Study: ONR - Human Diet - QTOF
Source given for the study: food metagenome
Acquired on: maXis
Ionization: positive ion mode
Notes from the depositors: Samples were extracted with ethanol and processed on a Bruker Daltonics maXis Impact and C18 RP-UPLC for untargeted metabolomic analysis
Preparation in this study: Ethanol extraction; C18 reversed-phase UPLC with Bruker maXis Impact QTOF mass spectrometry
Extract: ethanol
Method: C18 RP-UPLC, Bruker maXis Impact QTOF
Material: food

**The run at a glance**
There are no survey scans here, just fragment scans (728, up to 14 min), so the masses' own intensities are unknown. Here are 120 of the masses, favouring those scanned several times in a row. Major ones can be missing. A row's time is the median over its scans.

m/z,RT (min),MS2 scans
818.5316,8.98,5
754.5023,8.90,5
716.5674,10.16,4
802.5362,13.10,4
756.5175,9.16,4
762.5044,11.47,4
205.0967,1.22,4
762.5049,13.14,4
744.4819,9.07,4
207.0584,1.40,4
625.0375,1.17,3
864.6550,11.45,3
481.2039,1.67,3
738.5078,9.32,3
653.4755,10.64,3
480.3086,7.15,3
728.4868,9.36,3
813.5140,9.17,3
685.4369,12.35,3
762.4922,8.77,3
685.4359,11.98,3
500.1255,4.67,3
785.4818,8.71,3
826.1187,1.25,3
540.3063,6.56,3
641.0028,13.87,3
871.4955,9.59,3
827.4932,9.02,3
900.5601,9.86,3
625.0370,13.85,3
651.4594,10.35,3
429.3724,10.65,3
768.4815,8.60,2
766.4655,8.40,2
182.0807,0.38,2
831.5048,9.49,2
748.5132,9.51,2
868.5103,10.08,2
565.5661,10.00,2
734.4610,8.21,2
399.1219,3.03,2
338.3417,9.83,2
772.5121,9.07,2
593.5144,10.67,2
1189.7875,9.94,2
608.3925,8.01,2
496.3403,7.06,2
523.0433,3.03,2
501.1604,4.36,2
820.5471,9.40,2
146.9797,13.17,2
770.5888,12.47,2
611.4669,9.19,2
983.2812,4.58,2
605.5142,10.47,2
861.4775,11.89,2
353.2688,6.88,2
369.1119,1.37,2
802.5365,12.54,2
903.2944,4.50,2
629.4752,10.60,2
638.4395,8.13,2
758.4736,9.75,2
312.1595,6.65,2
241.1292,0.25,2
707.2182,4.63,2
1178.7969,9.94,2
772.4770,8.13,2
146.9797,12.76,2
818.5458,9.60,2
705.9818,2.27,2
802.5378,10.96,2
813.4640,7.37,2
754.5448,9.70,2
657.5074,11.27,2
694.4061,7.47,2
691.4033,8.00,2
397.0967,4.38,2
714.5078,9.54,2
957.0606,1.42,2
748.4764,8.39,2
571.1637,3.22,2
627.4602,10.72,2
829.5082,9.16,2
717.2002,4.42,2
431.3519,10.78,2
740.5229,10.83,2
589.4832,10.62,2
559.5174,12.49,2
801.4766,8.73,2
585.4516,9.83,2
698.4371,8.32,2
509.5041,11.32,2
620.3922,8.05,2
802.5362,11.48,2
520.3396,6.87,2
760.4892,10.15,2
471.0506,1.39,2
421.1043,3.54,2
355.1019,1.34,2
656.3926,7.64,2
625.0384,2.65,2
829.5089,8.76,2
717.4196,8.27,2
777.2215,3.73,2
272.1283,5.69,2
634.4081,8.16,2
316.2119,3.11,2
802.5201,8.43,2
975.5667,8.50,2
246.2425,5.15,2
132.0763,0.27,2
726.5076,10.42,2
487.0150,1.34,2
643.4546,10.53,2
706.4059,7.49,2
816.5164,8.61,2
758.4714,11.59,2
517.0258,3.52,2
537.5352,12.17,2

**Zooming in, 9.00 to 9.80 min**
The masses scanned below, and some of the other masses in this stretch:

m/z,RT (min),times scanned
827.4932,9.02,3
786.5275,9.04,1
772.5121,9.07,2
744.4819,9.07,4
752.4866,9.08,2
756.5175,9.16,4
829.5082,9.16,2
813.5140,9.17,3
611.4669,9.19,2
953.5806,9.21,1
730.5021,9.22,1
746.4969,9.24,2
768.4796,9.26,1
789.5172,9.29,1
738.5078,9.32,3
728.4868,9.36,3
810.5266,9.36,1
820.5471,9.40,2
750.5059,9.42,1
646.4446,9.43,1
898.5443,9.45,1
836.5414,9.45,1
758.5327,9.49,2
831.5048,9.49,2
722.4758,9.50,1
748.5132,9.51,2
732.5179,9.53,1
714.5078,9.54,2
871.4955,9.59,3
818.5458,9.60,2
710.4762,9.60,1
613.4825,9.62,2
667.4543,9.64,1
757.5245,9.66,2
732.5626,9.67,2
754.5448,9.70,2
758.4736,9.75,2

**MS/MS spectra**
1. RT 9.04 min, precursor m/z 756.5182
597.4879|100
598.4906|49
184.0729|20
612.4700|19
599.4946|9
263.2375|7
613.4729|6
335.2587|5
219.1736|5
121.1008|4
Ion formula probably C41H75NO9P+.
Assigned peaks:
- 121.1008 C9H13+
- 219.1736 C15H23O+
- 263.2375 C18H31O+
- 335.2587 C21H35O3+
- 597.4879 C39H65O4+

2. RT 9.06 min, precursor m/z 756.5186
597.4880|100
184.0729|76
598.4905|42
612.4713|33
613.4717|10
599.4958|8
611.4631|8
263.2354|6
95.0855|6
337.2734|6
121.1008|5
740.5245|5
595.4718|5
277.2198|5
Ion formula probably C41H75NO9P+.
Assigned peaks:
- 95.0855 C7H11+
- 121.1008 C9H13+
- 263.2354 C18H31O+
- 337.2734 C21H37O3+
- 595.4718 C39H63O4+
- 597.4880 C39H65O4+

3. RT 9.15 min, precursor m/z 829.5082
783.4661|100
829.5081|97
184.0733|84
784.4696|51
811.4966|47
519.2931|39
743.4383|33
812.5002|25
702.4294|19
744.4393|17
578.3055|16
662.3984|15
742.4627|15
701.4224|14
Mass differences fit H2O to 811.4966, C2H6O to 783.4661. No confident formula. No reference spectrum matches.

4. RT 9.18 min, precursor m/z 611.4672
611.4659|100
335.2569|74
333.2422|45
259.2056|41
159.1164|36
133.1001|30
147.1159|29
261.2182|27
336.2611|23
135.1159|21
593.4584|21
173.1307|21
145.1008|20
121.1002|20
The ion is C39H63O5+.
Assigned peaks:
- 121.1002 C9H13+
- 133.1001 C10H13+
- 135.1159 C10H15+
- 145.1008 C11H13+
- 147.1159 C11H15+
- 159.1164 C12H15+
- 259.2056 C18H27O+
- 333.2422 C21H33O3+
- 335.2569 C21H35O3+
- 611.4659 C39H63O5+ precursor

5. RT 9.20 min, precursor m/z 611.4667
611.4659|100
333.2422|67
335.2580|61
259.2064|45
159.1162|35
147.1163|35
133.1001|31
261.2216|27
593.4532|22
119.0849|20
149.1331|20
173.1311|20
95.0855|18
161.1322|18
The ion is C39H63O5+.
Assigned peaks:
- 95.0855 C7H11+
- 119.0849 C9H11+
- 133.1001 C10H13+
- 147.1163 C11H15+
- 159.1162 C12H15+
- 161.1322 C12H17+
- 173.1311 C13H17+
- 261.2216 C18H29O+
- 333.2422 C21H33O3+
- 335.2580 C21H35O3+
- 593.4532 C39H61O4+
- 611.4659 C39H63O5+ precursor

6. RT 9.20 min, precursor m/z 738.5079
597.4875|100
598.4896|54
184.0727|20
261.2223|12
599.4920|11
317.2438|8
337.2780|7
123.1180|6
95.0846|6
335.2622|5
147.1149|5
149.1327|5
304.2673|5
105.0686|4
The ion is C41H73NO8P+. Likely class: Glycerophospholipids. This scan alone may not settle the call.
Assigned peaks:
- 95.0846 C7H11+
- 105.0686 C8H9+
- 149.1327 C11H17+
- 597.4875 C39H65O4+

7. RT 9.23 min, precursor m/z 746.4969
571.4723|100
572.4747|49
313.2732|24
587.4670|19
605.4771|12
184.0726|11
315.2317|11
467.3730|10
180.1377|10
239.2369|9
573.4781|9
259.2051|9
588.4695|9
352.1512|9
Ion formula probably C39H73NO10P+. Likely class: Glycerophospholipids. This scan alone may not settle the call.
Assigned peaks:
- 180.1377 C11H18NO+
- 239.2369 C16H31O+
- 259.2051 C18H27O+
- 313.2732 C19H37O3+
- 315.2317 C21H31O2+
- 352.1512 C14H27NO7P+
- 467.3730 C28H51O5+
- 571.4723 C37H63O4+
- 587.4670 C37H63O5+
- 605.4771 C37H65O6+

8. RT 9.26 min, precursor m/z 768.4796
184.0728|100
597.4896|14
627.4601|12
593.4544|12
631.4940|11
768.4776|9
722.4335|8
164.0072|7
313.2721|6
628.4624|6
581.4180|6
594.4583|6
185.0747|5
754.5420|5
Ion formula probably C41H71NO10P+. Likely class: Glycerophospholipids.
Assigned peaks:
- 313.2721 C19H37O3+
- 627.4601 C39H63O6+
- 631.4940 C39H67O6+
- 768.4776 C41H71NO10P+ precursor

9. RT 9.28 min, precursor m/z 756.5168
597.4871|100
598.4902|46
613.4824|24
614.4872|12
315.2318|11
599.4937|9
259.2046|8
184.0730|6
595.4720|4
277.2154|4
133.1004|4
Ion formula probably C41H75NO9P+.
Assigned peaks:
- 133.1004 C10H13+
- 259.2046 C18H27O+
- 277.2154 C18H29O2+
- 315.2318 C21H31O2+
- 595.4720 C39H63O4+
- 597.4871 C39H65O4+
- 613.4824 C39H65O5+

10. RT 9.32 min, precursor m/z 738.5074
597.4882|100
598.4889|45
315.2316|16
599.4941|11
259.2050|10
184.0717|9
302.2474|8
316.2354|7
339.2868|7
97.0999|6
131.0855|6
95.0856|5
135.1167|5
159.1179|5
The ion is C41H73NO8P+. Likely class: Glycerophospholipids.
Assigned peaks:
- 95.0856 C7H11+
- 97.0999 C7H13+
- 131.0855 C10H11+
- 135.1167 C10H15+
- 259.2050 C18H27O+
- 302.2474 C20H32NO+
- 315.2316 C21H31O2+
- 597.4882 C39H65O4+

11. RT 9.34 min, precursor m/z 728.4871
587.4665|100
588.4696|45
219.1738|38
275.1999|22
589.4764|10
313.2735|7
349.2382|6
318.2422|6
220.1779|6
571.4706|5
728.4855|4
The ion is C39H71NO9P+. Likely class: Glycerophospholipids.
Assigned peaks:
- 219.1738 C15H23O+
- 275.1999 C18H27O2+
- 313.2735 C19H37O3+
- 318.2422 C20H32NO2+
- 571.4706 C37H63O4+
- 587.4665 C37H63O5+
- 728.4855 C39H71NO9P+ precursor

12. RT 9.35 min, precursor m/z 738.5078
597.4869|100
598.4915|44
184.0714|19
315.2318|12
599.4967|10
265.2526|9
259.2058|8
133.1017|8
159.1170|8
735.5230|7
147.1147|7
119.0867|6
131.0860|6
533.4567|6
The ion is C41H73NO8P+. Likely class: Glycerophospholipids.
Assigned peaks:
- 131.0860 C10H11+
- 133.1017 C10H13+
- 159.1170 C12H15+
- 259.2058 C18H27O+
- 265.2526 C18H33O+
- 315.2318 C21H31O2+
- 533.4567 C34H61O4+
- 597.4869 C39H65O4+

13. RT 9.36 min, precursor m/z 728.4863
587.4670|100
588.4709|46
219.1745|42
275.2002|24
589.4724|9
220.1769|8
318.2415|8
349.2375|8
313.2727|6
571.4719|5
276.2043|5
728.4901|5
Lipid PE 34:4;O (C39H70NO9P, [M+H]+); chains and positions are not fixed.
Assigned peaks:
- 219.1745 C15H23O+
- 275.2002 C18H27O2+
- 313.2727 C19H37O3+
- 318.2415 C20H32NO2+
- 349.2375 C21H33O4+
- 571.4719 C37H63O4+
- 587.4670 C37H63O5+
- 728.4901 C39H71NO9P+ precursor

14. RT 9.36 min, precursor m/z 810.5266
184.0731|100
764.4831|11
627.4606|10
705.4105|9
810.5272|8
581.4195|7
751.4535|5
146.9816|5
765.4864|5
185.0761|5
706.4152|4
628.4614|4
Ion formula probably C42H78NNaO10P+. Another ion of the same compound would help confirm this.
Assigned peaks:
- 146.9816 C2H5NaO4P+
- 751.4535 C39H69NaO10P+
- 764.4831 C40H72NNaO9P+
- 810.5272 C42H78NNaO10P+ precursor

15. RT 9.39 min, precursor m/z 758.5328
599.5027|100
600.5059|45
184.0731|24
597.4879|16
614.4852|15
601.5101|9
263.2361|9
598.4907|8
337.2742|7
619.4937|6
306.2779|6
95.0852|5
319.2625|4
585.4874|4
Ion formula probably C41H77NO9P+. Another ion of the same compound would help confirm this.
Assigned peaks:
- 95.0852 C7H11+
- 263.2361 C18H31O+
- 306.2779 C20H36NO+
- 319.2625 C21H35O2+
- 337.2742 C21H37O3+
- 585.4874 C38H65O4+
- 597.4879 C39H65O4+
- 599.5027 C39H67O4+
- 619.4937 C38H67O6+

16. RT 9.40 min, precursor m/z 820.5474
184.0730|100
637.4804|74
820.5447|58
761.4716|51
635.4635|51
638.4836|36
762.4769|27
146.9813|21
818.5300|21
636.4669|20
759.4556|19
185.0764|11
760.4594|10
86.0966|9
Ion formula probably C44H80NNaO9P+. Likely class: Glycerophospholipids.
Assigned peaks:
- 86.0966 C5H12N+
- 146.9813 C2H5NaO4P+
- 761.4716 C41H71NaO9P+
- 762.4769 C41H72NaO9P+•
- 820.5447 C44H80NNaO9P+ precursor

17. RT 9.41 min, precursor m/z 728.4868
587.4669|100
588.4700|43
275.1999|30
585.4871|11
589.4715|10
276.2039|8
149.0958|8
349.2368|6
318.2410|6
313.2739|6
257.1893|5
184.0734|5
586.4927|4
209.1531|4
The ion is C39H71NO9P+. Likely class: Glycerophospholipids.
Assigned peaks:
- 149.0958 C10H13O+
- 209.1531 C13H21O2+
- 257.1893 C18H25O+
- 275.1999 C18H27O2+
- 313.2739 C19H37O3+
- 318.2410 C20H32NO2+
- 349.2368 C21H33O4+
- 585.4871 C38H65O4+
- 587.4669 C37H63O5+

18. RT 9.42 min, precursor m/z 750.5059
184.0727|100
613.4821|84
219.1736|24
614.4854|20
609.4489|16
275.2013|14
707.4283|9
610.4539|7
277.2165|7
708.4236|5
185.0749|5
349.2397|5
Lipid: PC 34:6 (C42H72NO8P, [M+H]+).
Assigned peaks:
- 219.1736 C15H23O+
- 277.2165 C18H29O2+
- 613.4821 C39H65O5+

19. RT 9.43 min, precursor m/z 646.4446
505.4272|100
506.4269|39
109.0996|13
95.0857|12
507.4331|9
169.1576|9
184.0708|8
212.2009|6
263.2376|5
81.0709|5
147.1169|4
Precursor ion composition C34H65NO8P+; no structure assigned.
Assigned peaks:
- 95.0857 C7H11+
- 147.1169 C11H15+
- 169.1576 C11H21O+
- 212.2009 C13H26NO+

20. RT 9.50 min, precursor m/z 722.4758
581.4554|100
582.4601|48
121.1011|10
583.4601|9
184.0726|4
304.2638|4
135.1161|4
phosphatidylethanolamine; PE 35:6; C40H68NO8P; [M+H]+.
Assigned peaks:
- 121.1011 C9H13+
- 135.1161 C10H15+
- 304.2638 C20H34NO+
- 581.4554 C38H61O4+

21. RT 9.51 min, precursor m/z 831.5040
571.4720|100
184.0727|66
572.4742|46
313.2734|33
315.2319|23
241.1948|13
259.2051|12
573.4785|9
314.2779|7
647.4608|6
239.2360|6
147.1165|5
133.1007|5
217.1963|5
By mass alone: 147.1165 C11H15+, 133.1007 C10H13+. No confident formula. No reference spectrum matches.

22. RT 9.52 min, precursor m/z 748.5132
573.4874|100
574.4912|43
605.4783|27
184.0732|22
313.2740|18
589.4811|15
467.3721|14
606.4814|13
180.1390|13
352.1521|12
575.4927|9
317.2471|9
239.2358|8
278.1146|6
C39H75NO10P+; most likely C39H74NO10P as [M+H]+. No structure assigned. Likely class: Glycerophospholipids.
Assigned peaks:
- 239.2358 C16H31O+
- 278.1146 C11H21NO5P+
- 313.2740 C19H37O3+
- 317.2471 C21H33O2+
- 467.3721 C28H51O5+
- 573.4874 C37H65O4+
- 589.4811 C37H65O5+
- 605.4783 C37H65O6+
- 606.4814 C33H69NO6P+

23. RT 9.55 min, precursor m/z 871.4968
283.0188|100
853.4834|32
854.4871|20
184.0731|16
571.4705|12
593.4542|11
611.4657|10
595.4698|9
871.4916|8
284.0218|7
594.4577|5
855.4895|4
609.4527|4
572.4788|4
Likely the lipid PI 34:3;O (C43H77O14P, [M+Na]+).
Assigned peaks:
- 283.0188 C6H13NaO9P+
- 853.4834 C43H75NaO13P+
- 854.4871 C43H76NaO13P+•

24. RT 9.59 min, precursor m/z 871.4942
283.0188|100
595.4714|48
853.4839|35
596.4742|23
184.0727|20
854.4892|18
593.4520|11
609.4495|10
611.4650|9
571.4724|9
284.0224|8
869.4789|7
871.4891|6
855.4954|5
Likely the lipid PI 34:3;O (C43H77O14P, [M+Na]+).
Assigned peaks:
- 283.0188 C6H13NaO9P+
- 571.4724 C37H63O4+
- 595.4714 C39H63O4+
- 853.4839 C43H75NaO13P+
- 854.4892 C43H76NaO13P+•
- 871.4891 C43H77NaO14P+ precursor

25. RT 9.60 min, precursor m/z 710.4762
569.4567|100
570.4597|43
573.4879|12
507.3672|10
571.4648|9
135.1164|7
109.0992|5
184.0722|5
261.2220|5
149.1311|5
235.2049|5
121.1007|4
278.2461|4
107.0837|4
The ion is C39H69NO8P+. Likely class: Glycerophospholipids.
Assigned peaks:
- 121.1007 C9H13+
- 135.1164 C10H15+
- 149.1311 C11H17+
- 235.2049 C16H27O+
- 278.2461 C18H32NO+
- 569.4567 C37H61O4+
- 573.4879 C37H65O4+

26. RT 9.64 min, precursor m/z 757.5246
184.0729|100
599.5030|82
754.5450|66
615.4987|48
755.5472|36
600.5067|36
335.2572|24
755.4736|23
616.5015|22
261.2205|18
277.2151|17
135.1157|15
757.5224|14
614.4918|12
No confident formula. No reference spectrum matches.

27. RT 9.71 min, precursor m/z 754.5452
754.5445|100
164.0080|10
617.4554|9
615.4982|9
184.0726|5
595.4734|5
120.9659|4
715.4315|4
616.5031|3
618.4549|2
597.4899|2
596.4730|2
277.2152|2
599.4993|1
No confident formula. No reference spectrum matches.

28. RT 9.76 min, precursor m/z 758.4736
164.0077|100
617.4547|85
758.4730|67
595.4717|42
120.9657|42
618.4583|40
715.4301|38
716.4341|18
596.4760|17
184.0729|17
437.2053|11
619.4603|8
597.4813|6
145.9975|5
The ion is C41H70NNaO8P+.
Assigned peaks:
- 145.9975 C2H6NNaO3P+
- 164.0077 C2H8NNaO4P+
- 437.2053 C21H35NaO6P+
- 595.4717 C39H63O4+
- 715.4301 C39H65NaO8P+
- 758.4730 C41H70NNaO8P+ precursor

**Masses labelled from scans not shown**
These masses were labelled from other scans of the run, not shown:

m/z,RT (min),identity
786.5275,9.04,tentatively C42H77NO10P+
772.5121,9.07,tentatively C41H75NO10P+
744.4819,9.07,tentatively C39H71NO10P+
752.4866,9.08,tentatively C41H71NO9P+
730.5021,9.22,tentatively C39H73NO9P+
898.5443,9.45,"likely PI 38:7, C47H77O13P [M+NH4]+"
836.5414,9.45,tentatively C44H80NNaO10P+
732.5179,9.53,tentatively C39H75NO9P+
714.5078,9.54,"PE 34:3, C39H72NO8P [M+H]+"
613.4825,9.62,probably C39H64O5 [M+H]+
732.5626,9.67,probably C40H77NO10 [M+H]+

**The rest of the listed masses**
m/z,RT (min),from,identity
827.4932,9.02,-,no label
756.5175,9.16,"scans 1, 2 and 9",tentatively C41H75NO9P+
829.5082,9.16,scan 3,no label
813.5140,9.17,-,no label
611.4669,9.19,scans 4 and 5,C39H63O5+
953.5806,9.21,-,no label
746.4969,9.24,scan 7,tentatively C39H73NO10P+
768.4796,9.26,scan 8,tentatively C41H71NO10P+
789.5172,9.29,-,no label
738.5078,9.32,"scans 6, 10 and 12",probably C41H73NO8P+
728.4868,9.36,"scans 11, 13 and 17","PE 34:4;O, C39H70NO9P [M+H]+"
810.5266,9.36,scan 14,tentatively C42H78NNaO10P+
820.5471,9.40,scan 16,tentatively C44H80NNaO9P+
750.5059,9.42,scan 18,"PC 34:6, C42H72NO8P [M+H]+"
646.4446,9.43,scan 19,C34H65NO8P+
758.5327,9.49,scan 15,tentatively C41H77NO9P+
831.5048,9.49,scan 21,no label
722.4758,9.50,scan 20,"PE 35:6, C40H68NO8P [M+H]+"
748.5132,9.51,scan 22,probably C39H74NO10P [M+H]+
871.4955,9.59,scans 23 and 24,"likely PI 34:3;O, C43H77O14P [M+Na]+"
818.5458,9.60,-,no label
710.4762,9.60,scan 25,C39H69NO8P+
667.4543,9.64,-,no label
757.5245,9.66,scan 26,no label
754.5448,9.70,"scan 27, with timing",probably [M+Na]+ of the molecule that gives 732.5626 (C40H77NO10)
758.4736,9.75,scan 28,C41H70NNaO8P+

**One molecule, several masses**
- At 9.67 min, 2 masses probably come from one molecule, C40H77NO10: 732.5626 [M+H]+ and 754.5448 [M+Na]+.